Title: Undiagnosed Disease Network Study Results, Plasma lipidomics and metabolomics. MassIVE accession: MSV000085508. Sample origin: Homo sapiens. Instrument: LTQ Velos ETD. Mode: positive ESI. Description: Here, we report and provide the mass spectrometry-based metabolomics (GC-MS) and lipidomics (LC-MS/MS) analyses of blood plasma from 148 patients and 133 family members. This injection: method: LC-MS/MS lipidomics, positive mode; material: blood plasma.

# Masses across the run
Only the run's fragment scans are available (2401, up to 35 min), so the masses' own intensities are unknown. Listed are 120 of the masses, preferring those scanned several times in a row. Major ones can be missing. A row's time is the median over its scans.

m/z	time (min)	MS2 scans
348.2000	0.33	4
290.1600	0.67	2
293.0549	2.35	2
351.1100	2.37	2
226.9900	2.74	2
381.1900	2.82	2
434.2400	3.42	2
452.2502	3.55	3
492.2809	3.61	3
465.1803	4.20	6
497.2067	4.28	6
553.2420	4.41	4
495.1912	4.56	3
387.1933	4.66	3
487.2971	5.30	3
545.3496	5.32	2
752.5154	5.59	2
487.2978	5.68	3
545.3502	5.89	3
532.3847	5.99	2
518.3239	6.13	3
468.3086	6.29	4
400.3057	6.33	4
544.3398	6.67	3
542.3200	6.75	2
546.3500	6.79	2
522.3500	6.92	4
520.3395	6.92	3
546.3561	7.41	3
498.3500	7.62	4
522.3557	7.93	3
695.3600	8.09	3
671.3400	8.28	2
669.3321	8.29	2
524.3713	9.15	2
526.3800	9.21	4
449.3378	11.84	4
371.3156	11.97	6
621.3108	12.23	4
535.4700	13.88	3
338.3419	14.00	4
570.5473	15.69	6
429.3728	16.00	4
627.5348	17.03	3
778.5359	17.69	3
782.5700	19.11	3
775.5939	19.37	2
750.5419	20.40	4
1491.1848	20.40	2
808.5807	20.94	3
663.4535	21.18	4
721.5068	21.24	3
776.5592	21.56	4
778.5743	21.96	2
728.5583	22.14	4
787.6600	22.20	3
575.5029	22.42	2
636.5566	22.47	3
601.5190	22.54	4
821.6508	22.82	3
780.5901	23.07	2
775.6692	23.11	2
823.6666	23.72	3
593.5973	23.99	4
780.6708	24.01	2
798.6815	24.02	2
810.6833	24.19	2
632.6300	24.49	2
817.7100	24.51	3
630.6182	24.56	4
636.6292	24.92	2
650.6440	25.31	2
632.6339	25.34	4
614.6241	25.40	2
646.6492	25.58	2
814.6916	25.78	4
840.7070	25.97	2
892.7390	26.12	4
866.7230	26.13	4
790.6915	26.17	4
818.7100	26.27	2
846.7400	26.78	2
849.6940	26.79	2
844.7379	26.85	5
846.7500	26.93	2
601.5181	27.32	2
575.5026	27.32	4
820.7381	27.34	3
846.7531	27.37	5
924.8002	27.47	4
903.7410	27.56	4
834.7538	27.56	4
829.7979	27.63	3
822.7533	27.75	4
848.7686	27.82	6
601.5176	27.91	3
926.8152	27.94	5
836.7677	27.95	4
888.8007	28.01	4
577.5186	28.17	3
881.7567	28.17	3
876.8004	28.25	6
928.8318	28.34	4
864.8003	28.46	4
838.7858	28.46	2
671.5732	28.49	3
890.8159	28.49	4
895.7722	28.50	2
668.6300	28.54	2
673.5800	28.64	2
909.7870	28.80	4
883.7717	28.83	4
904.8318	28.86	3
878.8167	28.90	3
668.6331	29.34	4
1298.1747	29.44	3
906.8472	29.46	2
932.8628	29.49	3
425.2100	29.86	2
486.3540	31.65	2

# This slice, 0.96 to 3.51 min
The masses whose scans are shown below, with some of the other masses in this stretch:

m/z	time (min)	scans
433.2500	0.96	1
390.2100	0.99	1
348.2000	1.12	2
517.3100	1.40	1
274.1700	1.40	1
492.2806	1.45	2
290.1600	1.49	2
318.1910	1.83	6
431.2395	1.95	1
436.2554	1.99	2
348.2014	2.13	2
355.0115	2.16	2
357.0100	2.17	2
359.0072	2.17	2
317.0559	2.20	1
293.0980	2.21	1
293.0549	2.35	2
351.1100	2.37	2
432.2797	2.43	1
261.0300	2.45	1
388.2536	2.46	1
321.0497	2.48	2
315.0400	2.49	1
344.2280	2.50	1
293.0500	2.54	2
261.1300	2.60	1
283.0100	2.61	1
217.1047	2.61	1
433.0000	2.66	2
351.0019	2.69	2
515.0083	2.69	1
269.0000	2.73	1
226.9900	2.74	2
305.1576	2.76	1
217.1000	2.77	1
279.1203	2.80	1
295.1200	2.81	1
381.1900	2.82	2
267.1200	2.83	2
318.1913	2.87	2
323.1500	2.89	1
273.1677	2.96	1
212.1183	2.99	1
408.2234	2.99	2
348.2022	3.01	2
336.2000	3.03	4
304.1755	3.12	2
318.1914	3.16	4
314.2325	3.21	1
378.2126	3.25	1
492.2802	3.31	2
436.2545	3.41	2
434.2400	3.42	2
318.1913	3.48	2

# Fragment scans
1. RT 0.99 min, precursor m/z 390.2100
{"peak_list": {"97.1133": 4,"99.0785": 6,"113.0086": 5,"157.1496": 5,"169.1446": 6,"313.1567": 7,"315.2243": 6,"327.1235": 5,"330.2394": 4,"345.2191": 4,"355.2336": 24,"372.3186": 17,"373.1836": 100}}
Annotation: Losses from the precursor: NH3 to 373.1836. Fragments with one fitting formula: 169.1446 C8H17N4+. No confident formula. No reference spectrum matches.

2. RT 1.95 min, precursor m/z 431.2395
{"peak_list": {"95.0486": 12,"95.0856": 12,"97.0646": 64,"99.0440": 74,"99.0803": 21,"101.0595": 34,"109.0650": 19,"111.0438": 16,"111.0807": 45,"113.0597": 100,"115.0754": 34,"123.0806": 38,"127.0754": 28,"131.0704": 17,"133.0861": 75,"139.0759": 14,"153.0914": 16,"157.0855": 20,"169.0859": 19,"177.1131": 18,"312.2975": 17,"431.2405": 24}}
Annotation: Fragments with one fitting formula: 139.0759 C8H11O2+, 133.0861 C6H13O3+, 131.0704 C6H11O3+, 127.0754 C7H11O2+, 123.0806 C8H11O+, 115.0754 C6H11O2+, 113.0597 C6H9O2+, 111.0807 C7H11O+, 109.0650 C7H9O+, 99.0803 C6H11O+, 99.0440 C5H7O2+, 95.0856 C7H11+. Possible markers: 133.0861 (polyethylene glycol unit). Tentative formulas, best first: C18H40O9P+, score 0.12. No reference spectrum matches.

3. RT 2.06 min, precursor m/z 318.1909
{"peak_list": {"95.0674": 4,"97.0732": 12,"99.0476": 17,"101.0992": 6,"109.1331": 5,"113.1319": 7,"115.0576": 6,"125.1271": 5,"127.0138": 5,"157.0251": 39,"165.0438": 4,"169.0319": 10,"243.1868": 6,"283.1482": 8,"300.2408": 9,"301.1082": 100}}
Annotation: Ion formula C15H28NO6+; adduct and structure open. A better scan would help confirm this. Some main peaks are unassigned, so the spectrum may be mixed.

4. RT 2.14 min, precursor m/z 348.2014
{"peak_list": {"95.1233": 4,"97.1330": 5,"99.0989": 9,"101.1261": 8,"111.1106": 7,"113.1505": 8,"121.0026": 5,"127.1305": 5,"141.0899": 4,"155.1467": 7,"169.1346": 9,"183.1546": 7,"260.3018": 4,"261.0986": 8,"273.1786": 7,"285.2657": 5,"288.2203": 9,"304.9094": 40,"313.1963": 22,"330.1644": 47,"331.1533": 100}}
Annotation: Best ion formula, uncertain: C16H30NO7+. A better scan would help confirm this. Some main peaks are unassigned, so the spectrum may be mixed.

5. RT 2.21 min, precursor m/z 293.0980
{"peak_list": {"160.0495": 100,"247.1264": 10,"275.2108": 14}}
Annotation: Best ion formula, uncertain: C10H17N2O8+. A better scan would help confirm this. Some main peaks are unassigned, so the spectrum may be mixed.

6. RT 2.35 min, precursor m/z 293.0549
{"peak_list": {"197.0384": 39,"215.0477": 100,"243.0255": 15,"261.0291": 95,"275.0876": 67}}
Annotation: Likely inorganic or metal-containing ion. A better scan would help confirm this.

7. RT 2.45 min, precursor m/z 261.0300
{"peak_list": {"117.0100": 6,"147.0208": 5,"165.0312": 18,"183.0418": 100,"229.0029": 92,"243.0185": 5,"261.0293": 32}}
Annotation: Likely metal adduct ion.

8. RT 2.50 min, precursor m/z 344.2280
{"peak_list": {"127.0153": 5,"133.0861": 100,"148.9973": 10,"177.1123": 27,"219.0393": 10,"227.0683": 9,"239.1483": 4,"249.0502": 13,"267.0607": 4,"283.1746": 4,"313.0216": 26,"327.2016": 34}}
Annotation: Likely heptaethylene glycol, OCCOCCOCCOCCOCCOCCOCCO (C14H30O8, [M+NH4]+). Class: Organooxygen compounds. A better scan would help confirm this.
Ranked candidates for C14H30O8 [M+NH4]+:
  heptaethylene glycol, OCCOCCOCCOCCOCCOCCOCCO: 87%
  other: 13%
Assigned peaks:
  327.2016 = C14H31O8+ (loss of NH3)
  283.1746 = C12H27O7+ (piece *OCCOCCOCCOCCOCCOCCO)
  239.1483 = C10H23O6+ (piece *OCCOCCOCCOCCOCCO)
  177.1123 = C8H17O4+ (piece *CCOCCOCCOCCO)
  133.0861 = C6H13O3+ (piece *CCOCCOCCO)

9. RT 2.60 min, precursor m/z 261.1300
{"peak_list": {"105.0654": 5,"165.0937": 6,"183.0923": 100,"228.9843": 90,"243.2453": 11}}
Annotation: Best ion formula, uncertain: C10H22NaO6+. This ion alone may not settle the call.

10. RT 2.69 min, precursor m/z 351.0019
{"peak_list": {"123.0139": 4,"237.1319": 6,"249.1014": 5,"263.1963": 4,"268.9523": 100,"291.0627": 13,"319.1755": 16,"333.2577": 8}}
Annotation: Reads as salt cluster ion (C8H12O8Na5+). A better scan would help confirm this.

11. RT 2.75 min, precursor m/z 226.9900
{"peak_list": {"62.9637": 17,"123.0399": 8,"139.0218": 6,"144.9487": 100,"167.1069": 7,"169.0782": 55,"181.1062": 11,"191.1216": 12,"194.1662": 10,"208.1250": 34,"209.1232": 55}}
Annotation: Likely inorganic or metal-containing ion. A better scan would help confirm this.

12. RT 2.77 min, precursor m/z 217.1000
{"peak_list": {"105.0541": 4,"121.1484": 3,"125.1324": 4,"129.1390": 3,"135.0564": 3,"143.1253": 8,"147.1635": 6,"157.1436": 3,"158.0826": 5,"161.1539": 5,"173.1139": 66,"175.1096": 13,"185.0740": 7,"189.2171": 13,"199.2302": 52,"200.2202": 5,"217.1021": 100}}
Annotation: Best ion formula, uncertain: C9H17N2O2S+. This ion alone may not settle the call.

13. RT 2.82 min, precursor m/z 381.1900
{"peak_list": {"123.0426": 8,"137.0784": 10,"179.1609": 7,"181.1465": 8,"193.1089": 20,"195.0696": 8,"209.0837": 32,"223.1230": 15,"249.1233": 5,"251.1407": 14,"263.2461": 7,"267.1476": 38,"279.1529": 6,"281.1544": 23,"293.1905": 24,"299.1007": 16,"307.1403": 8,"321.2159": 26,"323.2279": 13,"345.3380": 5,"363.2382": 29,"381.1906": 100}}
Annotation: Best ion formula, uncertain: C18H30NaO7+. A better scan would help confirm this.

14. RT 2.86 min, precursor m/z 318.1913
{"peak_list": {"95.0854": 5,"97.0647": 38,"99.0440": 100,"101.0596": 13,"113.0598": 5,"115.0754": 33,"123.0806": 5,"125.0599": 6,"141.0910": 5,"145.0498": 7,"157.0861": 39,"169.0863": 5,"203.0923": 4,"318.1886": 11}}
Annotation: C15H28NO6+; most likely C15H24O6 as [M+NH4]+. No structure assigned.
Assigned peaks:
  318.1886 = precursor
  203.0923 = C9H15O5+
  169.0863 = C9H13O3+
  157.0861 = C8H13O3+
  145.0498 = C6H9O4+
  141.0910 = C8H13O2+
  125.0599 = C7H9O2+
  123.0806 = C8H11O+
  115.0754 = C6H11O2+
  113.0598 = C6H9O2+
  101.0596 = C5H9O2+
  99.0440 = C5H7O2+
  97.0647 = C6H9O+
  95.0854 = C7H11+

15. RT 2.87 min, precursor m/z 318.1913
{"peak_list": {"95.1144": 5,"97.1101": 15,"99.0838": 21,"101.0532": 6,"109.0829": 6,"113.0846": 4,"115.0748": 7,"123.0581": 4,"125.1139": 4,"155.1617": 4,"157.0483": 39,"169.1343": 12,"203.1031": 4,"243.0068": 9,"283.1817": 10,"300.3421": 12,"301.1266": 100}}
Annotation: Ion formula C15H28NO6+; adduct and structure open. A better scan would help confirm this. Some main peaks are unassigned, so the spectrum may be mixed.

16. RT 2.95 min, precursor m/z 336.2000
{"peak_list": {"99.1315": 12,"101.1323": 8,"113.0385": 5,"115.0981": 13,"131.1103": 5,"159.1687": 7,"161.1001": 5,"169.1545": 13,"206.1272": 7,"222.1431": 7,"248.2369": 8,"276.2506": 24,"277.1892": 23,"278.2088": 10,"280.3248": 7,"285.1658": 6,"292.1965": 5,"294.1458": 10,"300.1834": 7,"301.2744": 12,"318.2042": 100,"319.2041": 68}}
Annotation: Fragments with one fitting formula: 115.0981 C4H11N4+, 113.0385 C9H5+, 101.1323 C7H17+. No confident formula. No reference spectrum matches.

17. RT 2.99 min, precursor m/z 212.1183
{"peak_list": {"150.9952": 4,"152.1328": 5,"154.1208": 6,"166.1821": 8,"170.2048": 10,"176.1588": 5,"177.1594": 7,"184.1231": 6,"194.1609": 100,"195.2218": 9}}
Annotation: Best ion formula, uncertain: C13H14N3+. A better scan would help confirm this.

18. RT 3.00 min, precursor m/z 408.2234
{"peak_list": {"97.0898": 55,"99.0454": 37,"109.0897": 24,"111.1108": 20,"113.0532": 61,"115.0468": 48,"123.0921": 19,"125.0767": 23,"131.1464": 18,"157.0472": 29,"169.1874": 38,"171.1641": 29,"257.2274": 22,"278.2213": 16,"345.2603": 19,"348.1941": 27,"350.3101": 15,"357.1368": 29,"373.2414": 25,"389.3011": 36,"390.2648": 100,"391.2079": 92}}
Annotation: Fragments with one fitting formula: 123.0921 C7H11N2+. No confident formula. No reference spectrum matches.

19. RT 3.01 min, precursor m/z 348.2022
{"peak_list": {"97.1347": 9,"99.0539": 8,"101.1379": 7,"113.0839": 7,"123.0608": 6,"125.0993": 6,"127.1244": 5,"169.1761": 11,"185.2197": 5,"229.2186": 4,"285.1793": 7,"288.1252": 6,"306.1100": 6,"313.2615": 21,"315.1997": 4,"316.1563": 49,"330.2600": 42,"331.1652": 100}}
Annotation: Best ion formula, uncertain: C16H30NO7+. A better scan would help confirm this.

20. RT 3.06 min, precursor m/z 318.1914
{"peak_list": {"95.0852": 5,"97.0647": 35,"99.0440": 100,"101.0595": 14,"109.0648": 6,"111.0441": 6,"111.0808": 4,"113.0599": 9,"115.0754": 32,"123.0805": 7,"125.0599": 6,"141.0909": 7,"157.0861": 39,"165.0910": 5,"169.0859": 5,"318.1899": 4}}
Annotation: C15H28NO6+; most likely C15H24O6 as [M+NH4]+. No structure assigned.
Assigned peaks:
  318.1899 = precursor
  169.0859 = C9H13O3+
  165.0910 = C10H13O2+
  157.0861 = C8H13O3+
  141.0909 = C8H13O2+
  125.0599 = C7H9O2+
  123.0805 = C8H11O+
  115.0754 = C6H11O2+
  113.0599 = C6H9O2+
  111.0808 = C7H11O+
  111.0441 = C6H7O2+
  109.0648 = C7H9O+
  101.0595 = C5H9O2+
  99.0440 = C5H7O2+
  97.0647 = C6H9O+
  95.0852 = C7H11+

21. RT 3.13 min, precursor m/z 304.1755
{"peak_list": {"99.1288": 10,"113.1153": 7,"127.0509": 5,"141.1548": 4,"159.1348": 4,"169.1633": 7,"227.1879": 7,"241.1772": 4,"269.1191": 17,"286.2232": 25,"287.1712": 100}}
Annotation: Best ion formula, uncertain: C14H26NO6+. A better scan would help confirm this.

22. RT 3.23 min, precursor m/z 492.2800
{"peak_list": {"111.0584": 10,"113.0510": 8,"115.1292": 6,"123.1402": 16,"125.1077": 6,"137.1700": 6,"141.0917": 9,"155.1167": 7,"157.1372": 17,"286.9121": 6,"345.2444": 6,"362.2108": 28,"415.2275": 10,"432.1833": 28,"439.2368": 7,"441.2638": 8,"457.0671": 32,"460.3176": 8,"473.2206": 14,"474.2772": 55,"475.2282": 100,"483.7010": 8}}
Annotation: Ion formula C23H42NO10+; adduct and structure open. A better scan would help confirm this.

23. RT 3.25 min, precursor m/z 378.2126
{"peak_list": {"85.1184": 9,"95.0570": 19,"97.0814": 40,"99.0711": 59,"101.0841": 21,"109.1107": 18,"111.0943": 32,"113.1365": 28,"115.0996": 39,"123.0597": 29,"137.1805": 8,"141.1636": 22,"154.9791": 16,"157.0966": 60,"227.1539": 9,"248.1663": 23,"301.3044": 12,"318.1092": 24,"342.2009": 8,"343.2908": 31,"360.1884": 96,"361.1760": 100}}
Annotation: Best ion formula, uncertain: C17H32NO8+. A better scan would help confirm this.

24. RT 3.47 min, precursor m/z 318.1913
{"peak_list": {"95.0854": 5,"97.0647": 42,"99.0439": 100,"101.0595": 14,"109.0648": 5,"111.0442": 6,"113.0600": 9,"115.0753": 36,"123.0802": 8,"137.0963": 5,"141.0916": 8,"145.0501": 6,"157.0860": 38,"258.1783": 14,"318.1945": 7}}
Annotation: C15H28NO6+; most likely C15H24O6 as [M+NH4]+. No structure assigned.
Assigned peaks:
  318.1945 = precursor
  157.0860 = C8H13O3+
  145.0501 = C6H9O4+
  141.0916 = C8H13O2+
  137.0963 = C9H13O+
  123.0802 = C8H11O+
  115.0753 = C6H11O2+
  113.0600 = C6H9O2+
  111.0442 = C6H7O2+
  109.0648 = C7H9O+
  101.0595 = C5H9O2+
  99.0439 = C5H7O2+
  97.0647 = C6H9O+
  95.0854 = C7H11+

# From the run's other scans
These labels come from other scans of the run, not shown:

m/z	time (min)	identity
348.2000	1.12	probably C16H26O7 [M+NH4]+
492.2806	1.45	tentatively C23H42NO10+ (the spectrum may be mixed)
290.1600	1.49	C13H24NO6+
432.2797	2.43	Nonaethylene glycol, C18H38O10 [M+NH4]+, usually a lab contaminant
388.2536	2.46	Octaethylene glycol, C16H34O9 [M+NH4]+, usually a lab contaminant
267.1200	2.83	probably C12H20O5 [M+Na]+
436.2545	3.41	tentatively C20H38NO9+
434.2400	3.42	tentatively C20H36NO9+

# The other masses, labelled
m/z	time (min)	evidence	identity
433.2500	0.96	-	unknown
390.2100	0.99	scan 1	unknown
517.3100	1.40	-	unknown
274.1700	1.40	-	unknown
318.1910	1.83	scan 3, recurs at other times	probably C15H28NO6+ (the spectrum may be mixed) (perhaps background, or a peak's tail)
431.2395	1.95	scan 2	unknown
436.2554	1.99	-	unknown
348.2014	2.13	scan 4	tentatively C16H30NO7+ (the spectrum may be mixed)
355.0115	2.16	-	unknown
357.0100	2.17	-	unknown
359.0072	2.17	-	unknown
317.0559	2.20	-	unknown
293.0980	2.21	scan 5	tentatively C10H17N2O8+ (the spectrum may be mixed)
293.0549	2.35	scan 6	probably an inorganic or metal-containing ion
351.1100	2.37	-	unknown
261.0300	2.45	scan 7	probably a metal adduct ion
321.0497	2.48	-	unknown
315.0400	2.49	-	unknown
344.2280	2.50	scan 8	likely heptaethylene glycol, C14H30O8 [M+NH4]+, usually a lab contaminant
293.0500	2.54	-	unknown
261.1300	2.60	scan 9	tentatively C10H22NaO6+
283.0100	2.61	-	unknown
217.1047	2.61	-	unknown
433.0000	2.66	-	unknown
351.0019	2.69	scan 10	probably a salt cluster ion
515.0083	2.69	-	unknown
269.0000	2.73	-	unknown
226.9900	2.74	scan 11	probably an inorganic or metal-containing ion
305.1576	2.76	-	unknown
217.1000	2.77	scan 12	tentatively C9H17N2O2S+
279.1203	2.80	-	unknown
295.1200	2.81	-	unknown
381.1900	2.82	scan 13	tentatively C18H30NaO7+
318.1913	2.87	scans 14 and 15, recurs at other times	probably C15H24O6 [M+NH4]+ (perhaps background, or a peak's tail)
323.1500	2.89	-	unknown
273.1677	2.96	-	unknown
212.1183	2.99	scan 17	tentatively C13H14N3+
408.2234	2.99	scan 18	unknown
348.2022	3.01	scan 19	tentatively C16H30NO7+
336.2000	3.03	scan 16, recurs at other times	unknown (perhaps background, or a peak's tail)
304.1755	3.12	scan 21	tentatively C14H26NO6+
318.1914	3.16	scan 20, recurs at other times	probably C15H24O6 [M+NH4]+ (perhaps background, or a peak's tail)
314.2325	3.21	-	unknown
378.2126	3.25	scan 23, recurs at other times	tentatively C17H32NO8+ (perhaps background, or a peak's tail)
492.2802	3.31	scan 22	probably C23H42NO10+
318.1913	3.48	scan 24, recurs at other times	probably C15H24O6 [M+NH4]+ (perhaps background, or a peak's tail)